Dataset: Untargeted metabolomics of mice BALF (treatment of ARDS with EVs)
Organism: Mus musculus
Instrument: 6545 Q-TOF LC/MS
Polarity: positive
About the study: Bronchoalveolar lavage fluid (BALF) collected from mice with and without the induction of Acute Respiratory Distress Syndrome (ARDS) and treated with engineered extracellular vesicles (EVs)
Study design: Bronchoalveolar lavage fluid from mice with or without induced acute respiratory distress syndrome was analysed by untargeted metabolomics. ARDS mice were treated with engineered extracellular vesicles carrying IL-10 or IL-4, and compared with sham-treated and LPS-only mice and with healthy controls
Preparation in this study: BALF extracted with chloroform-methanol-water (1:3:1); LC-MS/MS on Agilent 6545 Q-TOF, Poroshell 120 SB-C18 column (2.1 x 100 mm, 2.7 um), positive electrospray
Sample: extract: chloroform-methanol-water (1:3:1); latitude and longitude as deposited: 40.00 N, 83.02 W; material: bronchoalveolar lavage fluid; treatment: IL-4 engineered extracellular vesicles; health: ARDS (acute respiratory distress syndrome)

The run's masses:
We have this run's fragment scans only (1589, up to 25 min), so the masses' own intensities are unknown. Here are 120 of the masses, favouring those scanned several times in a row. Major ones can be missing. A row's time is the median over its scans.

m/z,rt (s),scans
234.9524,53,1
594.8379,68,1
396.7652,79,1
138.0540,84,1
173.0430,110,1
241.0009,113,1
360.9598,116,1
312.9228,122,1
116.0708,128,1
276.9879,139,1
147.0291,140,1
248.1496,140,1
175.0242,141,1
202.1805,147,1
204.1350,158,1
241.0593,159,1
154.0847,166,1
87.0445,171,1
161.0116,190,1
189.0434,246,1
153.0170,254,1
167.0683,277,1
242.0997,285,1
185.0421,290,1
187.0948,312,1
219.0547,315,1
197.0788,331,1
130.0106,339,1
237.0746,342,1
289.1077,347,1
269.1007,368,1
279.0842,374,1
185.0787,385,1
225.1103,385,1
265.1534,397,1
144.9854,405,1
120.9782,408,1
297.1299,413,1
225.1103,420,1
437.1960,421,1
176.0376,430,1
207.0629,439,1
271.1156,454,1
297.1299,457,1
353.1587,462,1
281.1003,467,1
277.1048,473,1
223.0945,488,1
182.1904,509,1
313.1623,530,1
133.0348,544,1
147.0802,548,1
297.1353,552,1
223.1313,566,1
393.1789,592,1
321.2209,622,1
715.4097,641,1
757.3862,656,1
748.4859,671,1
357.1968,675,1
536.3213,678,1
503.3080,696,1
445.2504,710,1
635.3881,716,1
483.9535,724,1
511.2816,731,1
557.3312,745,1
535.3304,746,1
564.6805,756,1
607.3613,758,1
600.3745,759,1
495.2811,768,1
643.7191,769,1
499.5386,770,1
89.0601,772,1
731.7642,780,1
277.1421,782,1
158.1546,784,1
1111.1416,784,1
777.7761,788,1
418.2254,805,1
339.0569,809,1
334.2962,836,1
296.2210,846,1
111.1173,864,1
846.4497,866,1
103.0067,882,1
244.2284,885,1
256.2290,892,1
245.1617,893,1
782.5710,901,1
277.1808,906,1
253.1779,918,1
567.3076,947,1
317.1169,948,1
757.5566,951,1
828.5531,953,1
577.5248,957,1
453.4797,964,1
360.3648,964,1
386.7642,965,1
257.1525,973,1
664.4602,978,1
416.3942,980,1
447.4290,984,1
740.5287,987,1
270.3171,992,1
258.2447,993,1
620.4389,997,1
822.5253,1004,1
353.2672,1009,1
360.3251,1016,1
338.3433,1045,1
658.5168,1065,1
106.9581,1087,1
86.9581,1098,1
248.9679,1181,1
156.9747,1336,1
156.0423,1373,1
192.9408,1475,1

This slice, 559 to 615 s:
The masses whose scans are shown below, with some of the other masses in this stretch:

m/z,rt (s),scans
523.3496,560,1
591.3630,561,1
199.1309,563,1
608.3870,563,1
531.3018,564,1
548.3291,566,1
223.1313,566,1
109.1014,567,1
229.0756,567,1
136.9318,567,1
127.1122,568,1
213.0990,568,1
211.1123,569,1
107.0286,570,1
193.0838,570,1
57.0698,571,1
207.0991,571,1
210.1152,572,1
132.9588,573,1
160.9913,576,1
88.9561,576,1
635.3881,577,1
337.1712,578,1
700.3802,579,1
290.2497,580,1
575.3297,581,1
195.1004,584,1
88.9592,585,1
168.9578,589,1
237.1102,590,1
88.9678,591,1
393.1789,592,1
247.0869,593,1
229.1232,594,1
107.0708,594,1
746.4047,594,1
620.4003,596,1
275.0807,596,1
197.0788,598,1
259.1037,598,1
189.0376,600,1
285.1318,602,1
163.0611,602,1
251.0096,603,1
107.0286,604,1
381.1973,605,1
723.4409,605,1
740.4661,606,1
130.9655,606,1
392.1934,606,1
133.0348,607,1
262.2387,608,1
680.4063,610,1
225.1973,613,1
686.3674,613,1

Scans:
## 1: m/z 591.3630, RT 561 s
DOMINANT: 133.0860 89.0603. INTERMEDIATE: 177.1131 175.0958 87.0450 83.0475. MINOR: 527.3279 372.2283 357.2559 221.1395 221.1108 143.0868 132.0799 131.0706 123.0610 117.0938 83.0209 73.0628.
Level 3: C26H54O14 | [M+H]+ | HO-PEG13-OH or isomer | C(COCCOCCO)OCCOCCOCCOCCOCCOCCOCCOCCOCCOCCO.
Peak formulas, by exact mass:
- 87.0450 = C4H7O2+
- 89.0603 = C4H9O2+
- 131.0706 = C6H11O3+
- 133.0860 = C6H13O3+
- 175.0958 = C8H15O4+
- 177.1131 = C8H17O4+
- 221.1395 = C10H21O5+

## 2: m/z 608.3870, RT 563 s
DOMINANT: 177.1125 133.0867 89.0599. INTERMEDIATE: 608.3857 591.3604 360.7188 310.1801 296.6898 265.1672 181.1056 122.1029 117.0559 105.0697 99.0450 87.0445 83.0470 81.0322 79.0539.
Elutes with scan 1, and together they fit one molecule, C26H54O14, as [M+H]+ there and [M+NH4]+ here. Tentatively HO-PEG13-OH, OCCOCCOCCOCCOCCOCCOCCOCCOCCOCCOCCOCCOCCO (C26H54O14, [M+NH4]+). (p = 0.59).
Peak formulas, by exact mass:
- 79.0539 = C6H7+
- 87.0445 = C4H7O2+
- 89.0599 = C4H9O2+
- 99.0450 = C5H7O2+
- 105.0697 = C8H9+
- 117.0559 = C5H9O3+
- 133.0867 = C6H13O3+
- 177.1125 = C8H17O4+
- 265.1672 = C12H25O6+
- 310.1801 = C20H24NO2+
- 591.3604 = C26H55O14+ (NH3 lost)
- 608.3857 = precursor
Structure candidates for C26H54O14 [M+NH4]+, most likely first:
- 0.59 HO-PEG13-OH, OCCOCCOCCOCCOCCOCCOCCOCCOCCOCCOCCOCCOCCO
- 0.04 CC(C)(CO)COCCOCCOCCOCCOC(CO)(CO)OCCOCCOCCOCCOCCO
- 0.37 something else

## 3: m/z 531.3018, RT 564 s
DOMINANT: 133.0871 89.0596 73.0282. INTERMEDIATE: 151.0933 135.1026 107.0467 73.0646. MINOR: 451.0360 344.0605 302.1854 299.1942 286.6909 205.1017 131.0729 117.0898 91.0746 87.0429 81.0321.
Best ion formula, uncertain: C23H47O13+. (p = 0.70).
Peak formulas, by exact mass:
- 73.0282 = C3H5O2+
- 73.0646 = C4H9O+
- 89.0596 = C4H9O2+
- 91.0746 = C4H11O2+
- 133.0871 = C6H13O3+
- 135.1026 = C6H15O3+
- 205.1017 = C16H13+
Structure candidates for C23H46O13 [M+H]+, most likely first:
- 0.11 O=C(O)CCOCCOCCOCCOCCOCCOCCOCCOCCOCCOCCO
- 0.07 O=COCCOCCOCCOCCOCCOCCOCCOCCOCCOCCOCCO (in silico)
- 0.06 COC(=O)COCCOCCOCCOCCOCCOCCOCCOCCOCCOCCO
- 0.76 something else

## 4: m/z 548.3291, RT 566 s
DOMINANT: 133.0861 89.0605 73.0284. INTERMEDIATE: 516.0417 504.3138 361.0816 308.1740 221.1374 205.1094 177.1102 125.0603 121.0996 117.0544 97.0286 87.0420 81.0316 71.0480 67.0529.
Best ion formula, uncertain: C23H50NO13+. (p = 0.88). Likely class: Carboxylic acids and derivatives.
Peak formulas, by exact mass:
- 73.0284 = C3H5O2+
- 89.0605 = C4H9O2+
- 97.0286 = C5H5O2+
- 117.0544 = C5H9O3+
- 125.0603 = C7H9O2+
- 133.0861 = C6H13O3+
- 221.1374 = C10H21O5+

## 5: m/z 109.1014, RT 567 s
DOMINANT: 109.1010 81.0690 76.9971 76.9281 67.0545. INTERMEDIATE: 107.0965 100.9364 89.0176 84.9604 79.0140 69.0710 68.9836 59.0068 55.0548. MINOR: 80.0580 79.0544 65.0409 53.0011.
Likely formula C8H14O ([M+H-H2O]+, ion C8H13+). A better scan would help confirm this. (p = 0.76).
Peak formulas, by exact mass:
- 55.0548 = C4H7+ (C4H6 lost)
- 67.0545 = C5H7+ (C3H6 lost)
- 69.0710 = C5H9+ (C3H4 lost)
- 79.0544 = C6H7+ (C2H6 lost)
- 81.0690 = C6H9+ (C2H4 lost)

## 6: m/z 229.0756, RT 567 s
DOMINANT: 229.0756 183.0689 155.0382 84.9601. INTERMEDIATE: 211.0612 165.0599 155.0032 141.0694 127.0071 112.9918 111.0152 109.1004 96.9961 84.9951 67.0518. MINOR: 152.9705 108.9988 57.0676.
Probably not a sample metabolite as such: calcium adduct ion, CaC9H17O4+. (p = 0.60)

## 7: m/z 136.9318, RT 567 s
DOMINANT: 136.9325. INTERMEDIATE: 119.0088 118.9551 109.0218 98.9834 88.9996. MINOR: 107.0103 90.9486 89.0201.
Likely inorganic or metal-containing ion. A better scan would help confirm this. (p = 0.57)

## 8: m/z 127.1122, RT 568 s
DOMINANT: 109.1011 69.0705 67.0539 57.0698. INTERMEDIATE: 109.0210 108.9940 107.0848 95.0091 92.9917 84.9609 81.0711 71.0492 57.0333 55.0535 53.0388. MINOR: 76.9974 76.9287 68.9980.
Comes out with scan 5, and the two masses fit one molecule, C8H14O, as [M+H-H2O]+ there and [M+H]+ here. The ion is then C8H15O+.
Peak formulas, by exact mass:
- 53.0388 = C4H5+ (C4H10O lost)
- 55.0535 = C4H7+ (C4H8O lost)
- 57.0333 = C3H5O+ (C5H10 lost)
- 57.0698 = C4H9+ (C4H6O lost)
- 67.0539 = C5H7+ (C3H8O lost)
- 69.0705 = C5H9+ (C3H6O lost)
- 71.0492 = C4H7O+ (C4H8 lost)
- 81.0711 = C6H9+ (C2H6O lost)
- 109.1011 = C8H13+ (H2O lost)
Structure candidates for C8H14O [M+H]+, most likely first:
- 0.22 sulcatone, CC(=O)CCC=C(C)C
- 0.07 5-Octen-2-one, CCC=CCCC(C)=O
- 0.04 3,3-dimethylcyclohexan-1-one, CC1(C)CCCC(=O)C1
- 0.03 5-Methyl-5-hepten-2-one, CC=C(C)CCC(C)=O
- 0.64 something else

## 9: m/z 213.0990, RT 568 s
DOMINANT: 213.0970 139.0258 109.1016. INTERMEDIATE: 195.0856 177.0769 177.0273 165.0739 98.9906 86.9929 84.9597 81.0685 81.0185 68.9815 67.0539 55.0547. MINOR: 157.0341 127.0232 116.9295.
Best ion formula, uncertain: C7H17O7+. A better scan would help confirm this.

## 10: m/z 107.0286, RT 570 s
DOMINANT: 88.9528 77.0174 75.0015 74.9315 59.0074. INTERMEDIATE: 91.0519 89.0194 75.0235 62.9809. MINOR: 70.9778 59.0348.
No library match. Formula: undetermined. Losses from the precursor: CH2O to 77.0174, CH4O to 75.0015.

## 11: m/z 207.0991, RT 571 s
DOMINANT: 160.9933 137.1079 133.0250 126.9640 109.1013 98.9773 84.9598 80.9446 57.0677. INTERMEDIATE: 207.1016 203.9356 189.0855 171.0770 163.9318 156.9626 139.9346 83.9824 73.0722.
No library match. Formula: undetermined. Losses from the precursor: 2 H2O to 171.0770.

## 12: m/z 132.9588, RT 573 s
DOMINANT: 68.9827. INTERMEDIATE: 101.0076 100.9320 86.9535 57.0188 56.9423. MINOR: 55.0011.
Likely inorganic or metal-containing ion. (p = 0.80)

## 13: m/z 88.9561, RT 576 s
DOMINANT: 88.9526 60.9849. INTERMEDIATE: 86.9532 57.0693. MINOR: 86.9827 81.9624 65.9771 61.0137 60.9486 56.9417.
Likely inorganic or metal-containing ion. (p = 0.80)

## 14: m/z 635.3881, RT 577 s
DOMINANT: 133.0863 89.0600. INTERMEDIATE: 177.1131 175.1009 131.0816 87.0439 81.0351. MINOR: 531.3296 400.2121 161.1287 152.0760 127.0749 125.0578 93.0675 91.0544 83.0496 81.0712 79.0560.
[M+H]+ of C28H58O15, probably HO-PEG14-OH, OCCOCCOCCOCCOCCOCCOCCOCCOCCOCCOCCOCCOCCOCCO. (p = 0.77). Likely class: Organooxygen compounds. A better scan would help confirm this.
Peak formulas, by exact mass:
- 87.0439 = C4H7O2+
- 89.0600 = C4H9O2+ (*CCOCCO)
- 91.0544 = C7H7+
- 127.0749 = C7H11O2+
- 133.0863 = C6H13O3+ (*CCOCCOCCO)
- 177.1131 = C8H17O4+ (*CCOCCOCCOCCO)
Structure candidates for C28H58O15 [M+H]+, most likely first:
- 0.77 HO-PEG14-OH, OCCOCCOCCOCCOCCOCCOCCOCCOCCOCCOCCOCCOCCOCCO
- 0.23 something else

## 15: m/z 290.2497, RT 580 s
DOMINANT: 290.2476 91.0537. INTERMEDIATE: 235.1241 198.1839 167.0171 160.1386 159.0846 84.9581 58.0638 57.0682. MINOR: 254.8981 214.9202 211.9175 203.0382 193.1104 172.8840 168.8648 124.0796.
Best ion formula, uncertain: C19H32NO+.

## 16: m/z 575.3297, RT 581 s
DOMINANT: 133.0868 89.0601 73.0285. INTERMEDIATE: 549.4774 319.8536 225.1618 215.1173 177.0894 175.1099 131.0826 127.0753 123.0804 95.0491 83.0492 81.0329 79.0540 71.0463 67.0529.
Likely formula C25H50O14 ([M+H]+, ion C25H51O14+). (p = 0.86). Likely class: Carboxylic acids and derivatives. A better scan would help confirm this.
Peak formulas, by exact mass:
- 73.0285 = C3H5O2+
- 79.0540 = C6H7+
- 81.0329 = C5H5O+
- 83.0492 = C5H7O+
- 89.0601 = C4H9O2+
- 95.0491 = C6H7O+
- 123.0804 = C8H11O+
- 127.0753 = C7H11O2+
- 133.0868 = C6H13O3+
Structure candidates for C25H50O14 [M+H]+, most likely first:
- 0.13 O=COCCOCCOCCOCCOCCOCCOCCOCCOCCOCCOCCOCCO (in silico)
- 0.04 O=C(O)CCOCCOCCOCCOCCOCCOCCOCCOCCOCCOCCOCCO
- 0.03 COC(=O)COCCOCCOCCOCCOCCOCCOCCOCCOCCOCCOCCO
- 0.80 something else

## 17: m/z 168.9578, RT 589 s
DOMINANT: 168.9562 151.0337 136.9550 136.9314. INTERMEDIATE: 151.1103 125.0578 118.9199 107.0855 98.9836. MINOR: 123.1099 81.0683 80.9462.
Likely inorganic or metal-containing ion. (p = 0.80)

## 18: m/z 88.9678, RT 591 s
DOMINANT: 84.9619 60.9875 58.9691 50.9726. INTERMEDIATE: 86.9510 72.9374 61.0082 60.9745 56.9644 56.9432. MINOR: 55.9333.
Likely inorganic or metal-containing ion. (p = 0.80)

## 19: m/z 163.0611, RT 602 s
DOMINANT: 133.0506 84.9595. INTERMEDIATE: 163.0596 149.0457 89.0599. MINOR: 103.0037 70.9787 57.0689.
Best ion formula, uncertain: C6H11O5+. (p = 0.87).
Peak formulas, by exact mass:
- 89.0599 = C4H9O2+ (C2H2O3 lost)
- 103.0037 = C3H3O4+ (C3H8O lost)
- 133.0506 = C5H9O4+ (CH2O lost)
- 149.0457 = C5H9O5+ (CH2 lost)
- 163.0596 = precursor

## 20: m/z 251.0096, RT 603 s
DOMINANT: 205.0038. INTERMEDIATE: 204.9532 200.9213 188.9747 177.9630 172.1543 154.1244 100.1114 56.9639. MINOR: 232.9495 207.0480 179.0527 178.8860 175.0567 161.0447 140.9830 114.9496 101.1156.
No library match. Formula: undetermined. Losses from the precursor: CH2O2 to 205.0038.

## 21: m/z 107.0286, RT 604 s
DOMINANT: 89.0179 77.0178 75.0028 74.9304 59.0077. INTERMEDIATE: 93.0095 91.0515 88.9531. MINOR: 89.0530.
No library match. Formula: undetermined. Losses from the precursor: H2O to 89.0179, CH2O to 77.0178, CH4O to 75.0028.

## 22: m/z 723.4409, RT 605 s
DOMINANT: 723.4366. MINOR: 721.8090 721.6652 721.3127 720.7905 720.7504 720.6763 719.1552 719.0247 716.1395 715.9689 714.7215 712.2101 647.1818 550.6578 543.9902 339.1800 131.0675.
Best ion formula, uncertain: C32H67O17+. A better scan would help confirm this.

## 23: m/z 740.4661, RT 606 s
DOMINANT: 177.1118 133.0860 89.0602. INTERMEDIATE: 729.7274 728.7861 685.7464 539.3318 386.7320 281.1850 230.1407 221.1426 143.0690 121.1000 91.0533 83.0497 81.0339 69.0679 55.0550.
[M+NH4]+ of C32H66O17, probably HO-PEG16-OH, OCCOCCOCCOCCOCCOCCOCCOCCOCCOCCOCCOCCOCCOCCOCCOCCO. (p = 0.82).
Peak formulas, by exact mass:
- 55.0550 = C4H7+
- 81.0339 = C5H5O+
- 83.0497 = C5H7O+
- 89.0602 = C4H9O2+ (*CCOCCO)
- 91.0533 = C7H7+
- 133.0860 = C6H13O3+ (*CCOCCOCCO)
- 177.1118 = C8H17O4+ (*CCOCCOCCOCCO)
- 230.1407 = C11H20NO4+
Structure candidates for C32H66O17 [M+NH4]+, most likely first:
- 0.82 HO-PEG16-OH, OCCOCCOCCOCCOCCOCCOCCOCCOCCOCCOCCOCCOCCOCCOCCOCCO
- 0.18 something else

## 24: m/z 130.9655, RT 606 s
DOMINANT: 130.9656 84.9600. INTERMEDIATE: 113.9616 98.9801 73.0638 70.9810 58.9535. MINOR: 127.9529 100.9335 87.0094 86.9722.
Likely inorganic or metal-containing ion. A better scan would help confirm this. (p = 0.68)

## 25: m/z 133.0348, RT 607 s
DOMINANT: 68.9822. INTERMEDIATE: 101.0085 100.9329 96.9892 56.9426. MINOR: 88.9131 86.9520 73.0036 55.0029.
Probably not a sample metabolite as such: magnesium adduct ion, MgC3H9O4+. (p = 0.74)

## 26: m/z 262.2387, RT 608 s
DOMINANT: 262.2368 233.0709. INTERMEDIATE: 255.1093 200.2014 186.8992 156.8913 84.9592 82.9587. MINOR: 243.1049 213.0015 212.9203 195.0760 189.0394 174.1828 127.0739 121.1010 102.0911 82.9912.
Best ion formula, uncertain: C14H32NO3+. A better scan would help confirm this.

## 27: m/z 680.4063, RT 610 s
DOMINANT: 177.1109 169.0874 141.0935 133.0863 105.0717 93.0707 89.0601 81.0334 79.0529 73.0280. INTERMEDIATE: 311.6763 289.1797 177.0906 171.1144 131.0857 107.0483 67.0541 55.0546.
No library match. Formula: undetermined.

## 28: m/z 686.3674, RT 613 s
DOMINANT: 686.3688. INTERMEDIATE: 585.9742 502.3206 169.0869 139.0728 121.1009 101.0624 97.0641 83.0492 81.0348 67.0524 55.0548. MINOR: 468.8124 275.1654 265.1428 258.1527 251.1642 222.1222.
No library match. Formula: undetermined.

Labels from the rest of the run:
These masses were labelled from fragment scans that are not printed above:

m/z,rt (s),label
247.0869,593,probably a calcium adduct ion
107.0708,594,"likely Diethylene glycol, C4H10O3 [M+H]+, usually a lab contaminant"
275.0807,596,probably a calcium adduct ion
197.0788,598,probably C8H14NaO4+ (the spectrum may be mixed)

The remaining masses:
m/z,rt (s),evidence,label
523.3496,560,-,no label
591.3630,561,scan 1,"tentatively HO-PEG13-OH or an isomer, C26H54O14 [M+H]+, usually a lab contaminant"
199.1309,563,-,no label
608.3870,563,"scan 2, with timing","probably [M+NH4]+ of the molecule that gives 591.3630 (tentatively HO-PEG13-OH or an isomer), usually a lab contaminant"
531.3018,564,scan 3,tentatively C23H47O13+
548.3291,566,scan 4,tentatively C23H50NO13+
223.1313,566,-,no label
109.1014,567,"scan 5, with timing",probably [M+H-H2O]+ of the molecule that gives 127.1122 (C8H14O)
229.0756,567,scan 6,probably a calcium adduct ion
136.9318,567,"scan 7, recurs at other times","probably an inorganic or metal-containing ion (perhaps background, or a peak's tail)"
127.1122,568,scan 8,probably C8H14O [M+H]+
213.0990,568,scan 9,tentatively C7H17O7+
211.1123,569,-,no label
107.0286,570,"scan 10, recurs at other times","no label (perhaps background, or a peak's tail)"
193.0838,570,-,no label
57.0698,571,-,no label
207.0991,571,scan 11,no label
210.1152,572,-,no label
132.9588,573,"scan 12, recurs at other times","probably an inorganic or metal-containing ion (perhaps background, or a peak's tail)"
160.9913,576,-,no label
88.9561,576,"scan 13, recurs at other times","probably an inorganic or metal-containing ion (perhaps background, or a peak's tail)"
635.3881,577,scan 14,"likely HO-PEG14-OH, C28H58O15 [M+H]+, usually a lab contaminant"
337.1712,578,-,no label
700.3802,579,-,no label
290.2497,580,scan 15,tentatively C19H32NO+
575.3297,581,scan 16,probably C25H50O14 [M+H]+
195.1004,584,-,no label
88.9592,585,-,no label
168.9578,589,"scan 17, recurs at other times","probably an inorganic or metal-containing ion (perhaps background, or a peak's tail)"
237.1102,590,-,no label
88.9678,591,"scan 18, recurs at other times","probably an inorganic or metal-containing ion (perhaps background, or a peak's tail)"
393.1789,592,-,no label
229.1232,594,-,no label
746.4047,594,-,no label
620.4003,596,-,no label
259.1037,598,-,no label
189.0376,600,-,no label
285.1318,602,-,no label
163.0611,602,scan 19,tentatively C6H11O5+
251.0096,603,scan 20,no label
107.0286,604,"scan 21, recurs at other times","no label (perhaps background, or a peak's tail)"
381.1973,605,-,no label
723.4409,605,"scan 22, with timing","probably [M+H]+ of the molecule that gives 740.4661 (likely HO-PEG16-OH), usually a lab contaminant"
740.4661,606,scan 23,"likely HO-PEG16-OH, C32H66O17 [M+NH4]+, usually a lab contaminant"
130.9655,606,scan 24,probably an inorganic or metal-containing ion
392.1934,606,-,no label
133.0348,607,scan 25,probably a magnesium adduct ion
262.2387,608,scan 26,tentatively C14H32NO3+
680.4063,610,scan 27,no label
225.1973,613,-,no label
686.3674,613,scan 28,no label

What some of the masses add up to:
- At 561 s, 2 masses probably come from one molecule, tentatively HO-PEG13-OH or an isomer (C26H54O14), usually a lab contaminant: 591.3630 [M+H]+ and 608.3870 [M+NH4]+.
- At 568 s, 2 masses probably come from one molecule, C8H14O: 127.1122 [M+H]+ and 109.1014 [M+H-H2O]+.
- At 606 s, 2 masses probably come from one molecule, likely HO-PEG16-OH (C32H66O17), usually a lab contaminant: 740.4661 [M+NH4]+ and 723.4409 [M+H]+.